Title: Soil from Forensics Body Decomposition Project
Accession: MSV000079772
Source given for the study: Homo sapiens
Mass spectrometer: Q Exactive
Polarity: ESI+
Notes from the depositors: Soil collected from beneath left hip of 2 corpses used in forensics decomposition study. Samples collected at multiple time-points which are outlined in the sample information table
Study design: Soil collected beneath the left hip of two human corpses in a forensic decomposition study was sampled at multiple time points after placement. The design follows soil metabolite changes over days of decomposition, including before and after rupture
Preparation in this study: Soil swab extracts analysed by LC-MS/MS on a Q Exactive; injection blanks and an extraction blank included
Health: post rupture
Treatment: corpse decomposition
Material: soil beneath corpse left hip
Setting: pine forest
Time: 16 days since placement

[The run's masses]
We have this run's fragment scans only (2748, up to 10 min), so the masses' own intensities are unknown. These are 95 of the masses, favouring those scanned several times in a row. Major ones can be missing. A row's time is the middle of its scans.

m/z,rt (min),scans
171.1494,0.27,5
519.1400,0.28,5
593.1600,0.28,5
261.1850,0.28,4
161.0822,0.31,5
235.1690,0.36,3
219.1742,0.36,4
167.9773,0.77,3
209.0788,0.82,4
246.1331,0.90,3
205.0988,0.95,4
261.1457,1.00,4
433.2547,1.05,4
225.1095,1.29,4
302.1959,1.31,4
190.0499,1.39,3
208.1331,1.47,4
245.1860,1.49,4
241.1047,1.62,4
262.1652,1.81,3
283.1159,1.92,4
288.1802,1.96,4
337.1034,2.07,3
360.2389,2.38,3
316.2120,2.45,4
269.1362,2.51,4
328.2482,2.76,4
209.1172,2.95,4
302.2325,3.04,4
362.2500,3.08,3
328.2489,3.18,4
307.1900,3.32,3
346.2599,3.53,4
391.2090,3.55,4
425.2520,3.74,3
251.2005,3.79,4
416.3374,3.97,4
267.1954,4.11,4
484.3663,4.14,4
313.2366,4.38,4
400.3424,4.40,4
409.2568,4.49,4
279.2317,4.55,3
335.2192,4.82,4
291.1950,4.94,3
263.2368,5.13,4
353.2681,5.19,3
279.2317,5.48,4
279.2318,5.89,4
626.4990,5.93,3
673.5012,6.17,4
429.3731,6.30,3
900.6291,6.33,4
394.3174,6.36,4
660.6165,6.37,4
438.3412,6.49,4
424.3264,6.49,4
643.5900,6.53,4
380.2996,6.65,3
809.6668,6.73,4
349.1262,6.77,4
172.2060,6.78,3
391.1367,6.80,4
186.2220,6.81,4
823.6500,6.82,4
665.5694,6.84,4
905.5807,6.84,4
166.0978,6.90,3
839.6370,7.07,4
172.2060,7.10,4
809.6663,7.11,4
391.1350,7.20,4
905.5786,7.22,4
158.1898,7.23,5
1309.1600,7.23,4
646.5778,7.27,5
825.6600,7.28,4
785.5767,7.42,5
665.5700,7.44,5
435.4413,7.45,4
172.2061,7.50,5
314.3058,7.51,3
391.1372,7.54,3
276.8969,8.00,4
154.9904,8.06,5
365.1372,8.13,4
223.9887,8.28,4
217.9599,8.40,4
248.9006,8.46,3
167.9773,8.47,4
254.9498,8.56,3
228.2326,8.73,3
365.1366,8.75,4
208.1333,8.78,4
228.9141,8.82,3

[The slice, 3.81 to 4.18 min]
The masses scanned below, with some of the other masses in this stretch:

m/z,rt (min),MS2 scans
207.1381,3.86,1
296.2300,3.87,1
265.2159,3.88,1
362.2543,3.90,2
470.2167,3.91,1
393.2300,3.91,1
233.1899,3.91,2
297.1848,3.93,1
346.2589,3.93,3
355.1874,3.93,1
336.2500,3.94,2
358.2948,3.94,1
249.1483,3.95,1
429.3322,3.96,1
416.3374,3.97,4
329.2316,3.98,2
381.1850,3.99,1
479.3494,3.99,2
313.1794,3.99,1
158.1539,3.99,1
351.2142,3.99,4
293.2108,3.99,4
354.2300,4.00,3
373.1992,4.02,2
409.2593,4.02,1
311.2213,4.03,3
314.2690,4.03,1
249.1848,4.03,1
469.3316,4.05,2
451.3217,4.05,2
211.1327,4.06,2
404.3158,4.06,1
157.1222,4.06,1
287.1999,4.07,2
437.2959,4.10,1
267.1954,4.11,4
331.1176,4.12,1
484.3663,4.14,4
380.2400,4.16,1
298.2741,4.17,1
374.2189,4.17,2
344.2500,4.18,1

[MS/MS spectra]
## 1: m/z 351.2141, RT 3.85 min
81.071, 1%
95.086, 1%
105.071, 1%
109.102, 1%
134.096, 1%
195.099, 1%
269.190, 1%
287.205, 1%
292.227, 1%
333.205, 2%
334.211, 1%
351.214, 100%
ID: Best ion formula, uncertain: C18H32NaO5+.

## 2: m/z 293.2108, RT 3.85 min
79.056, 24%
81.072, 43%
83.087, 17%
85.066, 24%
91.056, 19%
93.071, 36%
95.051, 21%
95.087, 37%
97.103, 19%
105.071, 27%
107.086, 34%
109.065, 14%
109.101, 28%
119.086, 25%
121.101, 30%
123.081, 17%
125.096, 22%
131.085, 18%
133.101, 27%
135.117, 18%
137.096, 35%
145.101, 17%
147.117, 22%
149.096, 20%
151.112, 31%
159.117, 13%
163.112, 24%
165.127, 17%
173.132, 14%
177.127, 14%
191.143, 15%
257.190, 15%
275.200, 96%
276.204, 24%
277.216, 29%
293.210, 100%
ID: Ion C18H29O3+, likely [M+H]+ of C18H28O3; structure open. Likely class: Fatty Acyls.
Peaks:
293.210 C18H29O3+ precursor
275.200 C18H27O2+ loss of H2O
257.190 C18H25O+ loss of 2 H2O
191.143 C13H19O+ loss of C5H10O2
177.127 C12H17O+ loss of C6H12O2
173.132 C13H17+ loss of C5H12O3
165.127 C11H17O+ loss of C7H12O2
163.112 C11H15O+ loss of C7H14O2
159.117 C12H15+ loss of C6H14O3
151.112 C10H15O+ loss of C8H14O2
149.096 C10H13O+ loss of C8H16O2
147.117 C11H15+ loss of C7H14O3
145.101 C11H13+ loss of C7H16O3
137.096 C9H13O+ loss of C9H16O2
131.085 C10H11+ loss of C8H18O3
125.096 C8H13O+ loss of C10H16O2
123.081 C8H11O+ loss of C10H18O2
119.086 C9H11+ loss of C9H18O3
109.101 C8H13+ loss of C10H16O3
109.065 C7H9O+ loss of C11H20O2
107.086 C8H11+ loss of C10H18O3

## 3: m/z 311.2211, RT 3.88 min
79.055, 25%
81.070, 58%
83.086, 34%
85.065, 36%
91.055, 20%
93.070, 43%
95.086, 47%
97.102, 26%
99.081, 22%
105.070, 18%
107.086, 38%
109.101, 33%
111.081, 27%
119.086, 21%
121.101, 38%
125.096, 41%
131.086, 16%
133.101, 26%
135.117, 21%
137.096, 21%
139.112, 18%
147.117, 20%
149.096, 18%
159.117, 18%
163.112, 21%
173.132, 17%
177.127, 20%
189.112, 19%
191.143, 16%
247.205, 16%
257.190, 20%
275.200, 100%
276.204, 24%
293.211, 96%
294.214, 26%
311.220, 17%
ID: The ion is C18H31O4+.
Peaks:
311.220 C18H31O4+ precursor
293.211 C18H29O3+ loss of H2O
275.200 C18H27O2+ loss of 2 H2O
257.190 C18H25O+ loss of 3 H2O
247.205 C17H27O+ loss of CH2O2 + H2O
191.143 C13H19O+ loss of C5H12O3
189.112 C9H17O4+ loss of C9H14
177.127 C12H17O+ loss of C6H14O3
163.112 C11H15O+ loss of C7H16O3
159.117 C12H15+
149.096 C10H13O+ loss of C8H18O3
147.117 C11H15+ loss of C7H16O4
139.112 C9H15O+ loss of C9H16O3
137.096 C9H13O+ loss of C9H18O3
131.086 C10H11+
125.096 C8H13O+ loss of C10H18O3
119.086 C9H11+ loss of C9H20O4
111.081 C7H11O+
109.101 C8H13+
107.086 C8H11+
105.070 C8H9+
99.081 C6H11O+
97.102 C7H13+
95.086 C7H11+
93.070 C7H9+
91.055 C7H7+
85.065 C5H9O+
83.086 C6H11+
81.070 C6H9+
79.055 C6H7+

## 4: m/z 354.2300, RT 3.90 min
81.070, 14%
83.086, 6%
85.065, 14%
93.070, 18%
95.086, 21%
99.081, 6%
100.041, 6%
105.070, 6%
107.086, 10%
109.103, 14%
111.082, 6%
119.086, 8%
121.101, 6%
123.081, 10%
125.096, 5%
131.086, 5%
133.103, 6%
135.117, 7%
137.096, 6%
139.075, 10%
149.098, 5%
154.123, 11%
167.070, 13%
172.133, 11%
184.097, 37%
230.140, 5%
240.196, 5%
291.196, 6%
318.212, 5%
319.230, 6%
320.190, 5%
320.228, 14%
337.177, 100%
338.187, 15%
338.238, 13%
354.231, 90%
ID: Low-mass fragments fit 154.123 C9H16NO+, 137.096 C9H13O+, 131.086 C10H11+, 125.096 C8H13O+, 123.081 C8H11O+, 119.086 C9H11+, 107.086 C8H11+, 105.070 C8H9+, 99.081 C6H11O+, 95.086 C7H11+, 93.070 C7H9+, 85.065 C5H9O+, 83.086 C6H11+, 81.070 C6H9+.

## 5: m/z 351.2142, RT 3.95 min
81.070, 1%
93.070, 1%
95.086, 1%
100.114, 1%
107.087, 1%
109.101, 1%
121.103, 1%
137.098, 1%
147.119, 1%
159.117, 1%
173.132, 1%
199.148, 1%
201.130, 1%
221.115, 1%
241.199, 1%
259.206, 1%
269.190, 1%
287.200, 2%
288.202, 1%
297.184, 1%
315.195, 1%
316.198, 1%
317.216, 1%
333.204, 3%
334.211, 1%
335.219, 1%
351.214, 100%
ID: Best ion formula, uncertain: C18H32NaO5+.

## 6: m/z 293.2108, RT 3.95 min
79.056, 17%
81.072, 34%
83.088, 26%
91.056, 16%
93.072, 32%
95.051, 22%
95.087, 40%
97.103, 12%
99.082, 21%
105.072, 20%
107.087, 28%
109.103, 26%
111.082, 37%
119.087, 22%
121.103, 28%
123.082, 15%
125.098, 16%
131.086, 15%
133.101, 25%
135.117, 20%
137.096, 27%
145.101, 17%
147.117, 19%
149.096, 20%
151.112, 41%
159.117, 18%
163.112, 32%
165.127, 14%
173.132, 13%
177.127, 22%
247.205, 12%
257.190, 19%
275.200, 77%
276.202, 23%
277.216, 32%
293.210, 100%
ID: Ion C18H29O3+, likely [M+H]+ of C18H28O3; structure open.

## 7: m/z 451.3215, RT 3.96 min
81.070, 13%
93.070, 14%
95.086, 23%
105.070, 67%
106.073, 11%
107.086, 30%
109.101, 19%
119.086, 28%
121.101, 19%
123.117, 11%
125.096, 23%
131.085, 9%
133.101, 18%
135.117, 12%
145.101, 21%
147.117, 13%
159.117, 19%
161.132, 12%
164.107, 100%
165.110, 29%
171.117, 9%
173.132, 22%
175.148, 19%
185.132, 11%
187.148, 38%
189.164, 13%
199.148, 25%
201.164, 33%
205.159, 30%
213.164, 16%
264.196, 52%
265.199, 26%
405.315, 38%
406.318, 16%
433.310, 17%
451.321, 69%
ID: The ion is C30H43O3+.
Peaks:
451.321 C30H43O3+ precursor
433.310 C30H41O2+ loss of H2O
405.315 C29H41O+ loss of CH2O2
213.164 C16H21+
205.159 C14H21O+
201.164 C15H21+
199.148 C15H19+
189.164 C14H21+
187.148 C14H19+
185.132 C14H17+
175.148 C13H19+
173.132 C13H17+
171.117 C13H15+
161.132 C12H17+
159.117 C12H15+
147.117 C11H15+
145.101 C11H13+
131.085 C10H11+
125.096 C8H13O+
123.117 C9H15+
119.086 C9H11+
109.101 C8H13+
107.086 C8H11+
105.070 C8H9+
95.086 C7H11+
93.070 C7H9+
81.070 C6H9+

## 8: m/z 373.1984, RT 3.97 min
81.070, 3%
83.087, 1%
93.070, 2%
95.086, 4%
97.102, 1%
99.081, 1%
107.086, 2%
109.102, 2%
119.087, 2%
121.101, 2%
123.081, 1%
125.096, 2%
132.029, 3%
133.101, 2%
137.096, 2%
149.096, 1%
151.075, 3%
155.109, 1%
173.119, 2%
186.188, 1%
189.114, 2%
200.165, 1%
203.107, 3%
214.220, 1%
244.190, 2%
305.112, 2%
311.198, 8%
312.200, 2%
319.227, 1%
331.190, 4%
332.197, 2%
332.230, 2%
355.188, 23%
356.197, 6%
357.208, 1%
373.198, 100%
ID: Ion C20H30NaO5+, likely [M+Na]+ of C20H30O5; structure open.
Peaks:
373.198 C20H30NaO5+ precursor
356.197 C20H29NaO4+•
355.188 C20H28NaO4+ loss of H2O
331.190 C18H28NaO4+ loss of C2H2O
311.198 C19H28NaO2+ loss of CH2O3
203.107 C13H15O2+ loss of C7H15NaO3
151.075 C9H11O2+
149.096 C10H13O+
137.096 C9H13O+
125.096 C8H13O+
123.081 C8H11O+
109.102 C8H13+
107.086 C8H11+
99.081 C6H11O+
97.102 C7H13+
95.086 C7H11+
93.070 C7H9+
81.070 C6H9+

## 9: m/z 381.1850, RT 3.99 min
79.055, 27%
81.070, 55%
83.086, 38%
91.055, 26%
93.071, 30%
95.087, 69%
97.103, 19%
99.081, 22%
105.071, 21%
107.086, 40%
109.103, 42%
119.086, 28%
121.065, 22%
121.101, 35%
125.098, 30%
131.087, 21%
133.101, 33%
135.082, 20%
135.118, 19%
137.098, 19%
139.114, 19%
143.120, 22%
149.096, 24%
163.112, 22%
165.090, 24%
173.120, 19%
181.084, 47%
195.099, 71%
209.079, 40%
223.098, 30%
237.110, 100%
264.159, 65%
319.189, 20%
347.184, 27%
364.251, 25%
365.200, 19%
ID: Low-mass fragments fit 163.112 C11H15O+, 149.096 C10H13O+, 121.065 C8H9O+, 119.086 C9H11+, 107.086 C8H11+, 105.071 C8H9+, 99.081 C6H11O+, 91.055 C7H7+, 83.086 C6H11+, 81.070 C6H9+, 79.055 C6H7+.

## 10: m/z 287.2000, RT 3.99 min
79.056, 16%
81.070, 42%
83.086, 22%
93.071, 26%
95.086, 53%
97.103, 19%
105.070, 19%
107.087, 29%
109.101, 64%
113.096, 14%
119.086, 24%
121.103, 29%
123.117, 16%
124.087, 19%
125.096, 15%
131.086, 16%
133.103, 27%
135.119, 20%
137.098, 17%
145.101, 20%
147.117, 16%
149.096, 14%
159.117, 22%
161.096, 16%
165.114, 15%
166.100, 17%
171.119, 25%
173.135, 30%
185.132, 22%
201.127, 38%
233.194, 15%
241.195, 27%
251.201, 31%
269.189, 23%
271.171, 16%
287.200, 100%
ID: The ion is C19H27O2+.
Possible structures for C19H26O2 [M+H]+ (probability):
1 androstenedione, CC12CCC3C(CCC4CC(=O)C=CC43C)C1CCC2=O (0.07)
CC12CCC3C(CCC4CC(=O)CCC43C)C1C=CC2=O (0.03)
other (0.90)
Peaks:
287.200 C19H27O2+ precursor
241.195 C18H25+ loss of CH2O2
201.127 C14H17O+ loss of C5H10O
185.132 C14H17+ loss of C5H10O2
166.100 C10H14O2+•
161.096 C11H13O+ loss of C8H14O
159.117 C12H15+ loss of C7H12O2
149.096 C10H13O+ loss of C9H14O
147.117 C11H15+ loss of C8H12O2
145.101 C11H13+ loss of C8H14O2
131.086 C10H11+ loss of C9H16O2
125.096 C8H13O+ loss of C11H14O
123.117 C9H15+ loss of C10H12O2
119.086 C9H11+ loss of C10H16O2
113.096 C7H13O+ loss of C12H14O
109.101 C8H13+ loss of C11H14O2
105.070 C8H9+ loss of C11H18O2
95.086 C7H11+ loss of C12H16O2
83.086 C6H11+
81.070 C6H9+

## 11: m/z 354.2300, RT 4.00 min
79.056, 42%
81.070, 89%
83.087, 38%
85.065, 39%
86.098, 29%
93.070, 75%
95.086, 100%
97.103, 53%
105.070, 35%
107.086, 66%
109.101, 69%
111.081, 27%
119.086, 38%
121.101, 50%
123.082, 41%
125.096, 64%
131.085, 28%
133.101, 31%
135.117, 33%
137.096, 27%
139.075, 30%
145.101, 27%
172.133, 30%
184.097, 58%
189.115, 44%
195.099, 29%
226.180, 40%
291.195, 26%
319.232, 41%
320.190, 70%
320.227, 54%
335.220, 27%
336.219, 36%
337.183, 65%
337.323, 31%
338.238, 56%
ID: Losses from the precursor: H2O to 336.219. Low-mass fragments fit 145.101 C11H13+, 137.096 C9H13O+, 131.085 C10H11+, 125.096 C8H13O+, 119.086 C9H11+, 111.081 C7H11O+, 109.101 C8H13+, 107.086 C8H11+, 105.070 C8H9+, 95.086 C7H11+, 93.070 C7H9+, 85.065 C5H9O+, 81.070 C6H9+. Tentative formulas, best first: C18H33N3O2P+, score 0.11.

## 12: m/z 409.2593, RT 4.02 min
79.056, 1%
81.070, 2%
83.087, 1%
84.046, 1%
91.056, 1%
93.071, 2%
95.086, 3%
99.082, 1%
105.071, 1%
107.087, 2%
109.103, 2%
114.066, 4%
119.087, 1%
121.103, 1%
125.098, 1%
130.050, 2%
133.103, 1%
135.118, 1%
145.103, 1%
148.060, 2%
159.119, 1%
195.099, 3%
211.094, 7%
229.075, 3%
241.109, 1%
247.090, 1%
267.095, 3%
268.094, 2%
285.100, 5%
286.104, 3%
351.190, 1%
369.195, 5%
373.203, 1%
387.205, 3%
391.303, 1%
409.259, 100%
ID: Low-mass fragments fit 130.050 C5H8NO3+, 114.066 C4H8N3O+, 95.086 C7H11+, 81.070 C6H9+.

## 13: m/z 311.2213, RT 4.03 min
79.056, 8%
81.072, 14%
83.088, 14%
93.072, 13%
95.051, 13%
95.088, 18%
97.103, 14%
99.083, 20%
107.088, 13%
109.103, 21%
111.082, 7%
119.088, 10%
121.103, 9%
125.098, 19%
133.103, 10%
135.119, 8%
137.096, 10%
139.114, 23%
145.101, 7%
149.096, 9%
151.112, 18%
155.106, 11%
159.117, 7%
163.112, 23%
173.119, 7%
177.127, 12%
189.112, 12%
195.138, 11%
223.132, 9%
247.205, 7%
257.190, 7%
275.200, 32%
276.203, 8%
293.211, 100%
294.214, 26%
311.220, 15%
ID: The ion is C18H31O4+.
Peaks:
311.220 C18H31O4+ precursor
293.211 C18H29O3+ loss of H2O
275.200 C18H27O2+ loss of 2 H2O
257.190 C18H25O+ loss of 3 H2O
247.205 C17H27O+ loss of CH2O2 + H2O
223.132 C13H19O3+ loss of C5H12O
195.138 C12H19O2+ loss of C6H12O2
189.112 C9H17O4+ loss of C9H14
177.127 C12H17O+ loss of C6H14O3
163.112 C11H15O+ loss of C7H16O3
159.117 C12H15+
155.106 C9H15O2+ loss of C9H16O2
151.112 C10H15O+ loss of C8H16O3
149.096 C10H13O+ loss of C8H18O3
145.101 C11H13+
137.096 C9H13O+ loss of C9H18O3

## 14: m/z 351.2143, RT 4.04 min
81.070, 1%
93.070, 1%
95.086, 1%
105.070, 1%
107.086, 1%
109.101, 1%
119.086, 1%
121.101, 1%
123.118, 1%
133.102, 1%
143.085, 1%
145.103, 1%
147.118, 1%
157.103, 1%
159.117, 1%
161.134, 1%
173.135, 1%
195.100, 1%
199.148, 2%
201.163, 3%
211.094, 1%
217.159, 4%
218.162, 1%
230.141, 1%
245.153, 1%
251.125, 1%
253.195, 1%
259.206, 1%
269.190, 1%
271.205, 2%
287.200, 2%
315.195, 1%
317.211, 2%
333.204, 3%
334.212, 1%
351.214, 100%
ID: Losses from the precursor: H2O to 333.204, CH2O2 + H2O to 287.200. Low-mass fragments fit 159.117 C12H15+, 143.085 C11H11+, 119.086 C9H11+, 109.101 C8H13+, 107.086 C8H11+, 105.070 C8H9+, 95.086 C7H11+, 93.070 C7H9+, 81.070 C6H9+. Tentative formulas, best first: C18H32NaO5+, score 0.21.

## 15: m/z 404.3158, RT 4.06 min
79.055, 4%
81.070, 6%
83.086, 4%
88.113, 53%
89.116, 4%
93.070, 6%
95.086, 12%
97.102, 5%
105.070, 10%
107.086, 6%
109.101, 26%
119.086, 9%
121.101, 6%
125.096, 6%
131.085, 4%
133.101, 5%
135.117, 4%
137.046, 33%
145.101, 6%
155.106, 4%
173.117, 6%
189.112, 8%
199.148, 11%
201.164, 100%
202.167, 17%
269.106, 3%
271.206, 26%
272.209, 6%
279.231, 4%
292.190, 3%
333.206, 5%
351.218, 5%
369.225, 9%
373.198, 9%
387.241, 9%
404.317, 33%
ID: Best ion formula, uncertain: C25H42NO3+.
Peaks:
404.317 C25H42NO3+ precursor
279.231 C18H31O2+ loss of C7H11NO
271.206 C19H27O+ loss of C6H15NO2
201.164 C15H21+
199.148 C15H19+
173.117 C9H17O3+
145.101 C11H13+
131.085 C10H11+
125.096 C8H13O+
119.086 C9H11+
109.101 C8H13+
107.086 C8H11+
105.070 C8H9+
97.102 C7H13+
95.086 C7H11+
93.070 C7H9+
88.113 C5H14N+
81.070 C6H9+

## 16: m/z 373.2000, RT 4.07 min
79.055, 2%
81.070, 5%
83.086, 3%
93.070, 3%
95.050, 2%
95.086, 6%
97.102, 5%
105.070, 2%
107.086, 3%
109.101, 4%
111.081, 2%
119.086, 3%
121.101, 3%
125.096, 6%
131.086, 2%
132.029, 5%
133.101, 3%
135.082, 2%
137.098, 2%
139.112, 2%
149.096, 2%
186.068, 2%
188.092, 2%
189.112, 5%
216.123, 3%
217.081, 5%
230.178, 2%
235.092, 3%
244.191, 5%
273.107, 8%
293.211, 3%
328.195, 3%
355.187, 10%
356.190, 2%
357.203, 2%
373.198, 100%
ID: Ion C20H30NaO5+, likely [M+Na]+ of C20H30O5; structure open. This scan alone may not settle the call.
Peaks:
373.198 C20H30NaO5+ precursor
355.187 C20H28NaO4+ loss of H2O
293.211 C18H29O3+ loss of C2HNaO2
189.112 C9H17O4+ loss of C11H13NaO
186.068 C12H10O2+•
149.096 C10H13O+
139.112 C9H15O+
131.086 C10H11+
125.096 C8H13O+
119.086 C9H11+
111.081 C7H11O+
109.101 C8H13+
107.086 C8H11+
105.070 C8H9+
97.102 C7H13+
95.086 C7H11+
95.050 C6H7O+
93.070 C7H9+
83.086 C6H11+
81.070 C6H9+
79.055 C6H7+

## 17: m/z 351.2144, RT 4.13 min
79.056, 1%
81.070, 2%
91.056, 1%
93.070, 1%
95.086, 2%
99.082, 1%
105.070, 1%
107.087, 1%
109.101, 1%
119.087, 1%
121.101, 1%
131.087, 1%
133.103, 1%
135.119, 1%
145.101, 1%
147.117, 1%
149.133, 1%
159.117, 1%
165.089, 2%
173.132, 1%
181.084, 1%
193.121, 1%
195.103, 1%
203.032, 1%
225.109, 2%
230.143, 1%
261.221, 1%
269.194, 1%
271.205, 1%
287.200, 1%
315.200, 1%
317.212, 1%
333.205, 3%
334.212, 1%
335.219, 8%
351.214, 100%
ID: Best ion formula, uncertain: C18H32NaO5+.
Peaks:
351.214 C18H32NaO5+ precursor
333.205 C18H30NaO4+ loss of H2O
271.205 C17H28NaO+ loss of CH4O4
225.109 C10H18NaO4+ loss of C8H14O
195.103 C11H15O3+
193.121 C10H18NaO2+ loss of C8H14O3
181.084 C8H14NaO3+ loss of C10H18O2
173.132 C13H17+
165.089 C8H14NaO2+ loss of C10H18O3
159.117 C12H15+
149.133 C11H17+
147.117 C11H15+
145.101 C11H13+
109.101 C8H13+
105.070 C8H9+
95.086 C7H11+
93.070 C7H9+
81.070 C6H9+

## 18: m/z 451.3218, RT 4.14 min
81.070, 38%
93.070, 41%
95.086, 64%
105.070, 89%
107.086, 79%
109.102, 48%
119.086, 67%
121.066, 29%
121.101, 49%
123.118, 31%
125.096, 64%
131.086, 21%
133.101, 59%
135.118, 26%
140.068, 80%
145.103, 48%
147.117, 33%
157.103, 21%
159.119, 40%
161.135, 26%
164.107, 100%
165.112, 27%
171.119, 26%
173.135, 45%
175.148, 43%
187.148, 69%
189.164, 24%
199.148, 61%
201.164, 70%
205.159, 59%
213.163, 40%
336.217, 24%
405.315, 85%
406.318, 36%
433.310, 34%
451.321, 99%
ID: The ion is C30H43O3+. Likely class: Prenol lipids.
Peaks:
451.321 C30H43O3+ precursor
433.310 C30H41O2+ loss of H2O
405.315 C29H41O+ loss of CH2O2
213.163 C16H21+
205.159 C14H21O+
201.164 C15H21+
199.148 C15H19+
189.164 C14H21+
187.148 C14H19+
175.148 C13H19+
147.117 C11H15+
131.086 C10H11+
125.096 C8H13O+
119.086 C9H11+
109.102 C8H13+
107.086 C8H11+
105.070 C8H9+
95.086 C7H11+
93.070 C7H9+
81.070 C6H9+

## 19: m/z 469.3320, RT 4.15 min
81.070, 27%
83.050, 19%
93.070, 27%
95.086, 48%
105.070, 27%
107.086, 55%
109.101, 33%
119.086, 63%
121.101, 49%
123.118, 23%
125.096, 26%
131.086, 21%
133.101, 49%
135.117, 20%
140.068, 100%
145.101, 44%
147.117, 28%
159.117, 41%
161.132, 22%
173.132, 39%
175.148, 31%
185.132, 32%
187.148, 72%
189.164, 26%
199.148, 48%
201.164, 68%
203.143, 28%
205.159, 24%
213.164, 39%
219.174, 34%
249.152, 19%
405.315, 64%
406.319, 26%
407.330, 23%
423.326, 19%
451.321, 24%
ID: The ion is C30H45O4+. Likely class: Prenol lipids.
Peaks:
451.321 C30H43O3+ loss of H2O
423.326 C29H43O2+ loss of CH2O2
407.330 C29H43O+ loss of CH2O3
405.315 C29H41O+ loss of CH2O2 + H2O
219.174 C15H23O+
213.164 C16H21+
205.159 C14H21O+
203.143 C14H19O+
201.164 C15H21+
199.148 C15H19+
189.164 C14H21+
187.148 C14H19+
185.132 C14H17+
175.148 C13H19+
173.132 C13H17+
161.132 C12H17+
159.117 C12H15+
147.117 C11H15+
145.101 C11H13+
131.086 C10H11+
125.096 C8H13O+
119.086 C9H11+
109.101 C8H13+
107.086 C8H11+
105.070 C8H9+
95.086 C7H11+
93.070 C7H9+
83.050 C5H7O+
81.070 C6H9+

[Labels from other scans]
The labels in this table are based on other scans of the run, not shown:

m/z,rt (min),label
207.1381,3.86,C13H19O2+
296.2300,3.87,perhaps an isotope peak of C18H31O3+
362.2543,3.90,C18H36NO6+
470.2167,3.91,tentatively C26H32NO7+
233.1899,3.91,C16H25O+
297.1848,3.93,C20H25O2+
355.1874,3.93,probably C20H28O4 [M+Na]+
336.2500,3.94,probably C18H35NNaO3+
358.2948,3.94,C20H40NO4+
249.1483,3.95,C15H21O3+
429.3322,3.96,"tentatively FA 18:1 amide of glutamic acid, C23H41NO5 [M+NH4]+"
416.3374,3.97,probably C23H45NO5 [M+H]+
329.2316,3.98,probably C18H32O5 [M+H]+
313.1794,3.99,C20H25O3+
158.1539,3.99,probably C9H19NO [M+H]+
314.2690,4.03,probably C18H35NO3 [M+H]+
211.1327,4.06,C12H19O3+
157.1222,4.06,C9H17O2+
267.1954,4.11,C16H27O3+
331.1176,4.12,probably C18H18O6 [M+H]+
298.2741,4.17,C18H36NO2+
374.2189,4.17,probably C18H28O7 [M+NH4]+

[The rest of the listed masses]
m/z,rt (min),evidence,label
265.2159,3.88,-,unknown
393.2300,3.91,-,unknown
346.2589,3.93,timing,probably [M+NH4]+ of the molecule that gives 329.2316 (C18H32O5)
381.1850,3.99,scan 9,unknown
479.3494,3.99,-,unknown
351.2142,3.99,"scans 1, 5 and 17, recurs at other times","tentatively C18H32NaO5+ (perhaps background, or a peak's tail)"
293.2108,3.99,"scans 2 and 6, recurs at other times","probably C18H28O3 [M+H]+ (perhaps background, or a peak's tail)"
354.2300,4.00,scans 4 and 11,unknown
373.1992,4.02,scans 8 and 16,probably C20H30O5 [M+Na]+
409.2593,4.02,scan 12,unknown
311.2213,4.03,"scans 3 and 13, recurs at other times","C18H31O4+ (perhaps background, or a peak's tail)"
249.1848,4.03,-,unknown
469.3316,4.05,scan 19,C30H45O4+
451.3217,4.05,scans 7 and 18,C30H43O3+
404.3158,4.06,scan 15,tentatively C25H42NO3+
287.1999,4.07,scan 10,C19H27O2+
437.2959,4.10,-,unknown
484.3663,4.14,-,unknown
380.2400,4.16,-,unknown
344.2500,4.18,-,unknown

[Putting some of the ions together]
- At 3.98 min, 2 masses probably come from one molecule, C18H32O5: 329.2316 [M+H]+ and 346.2589 [M+NH4]+.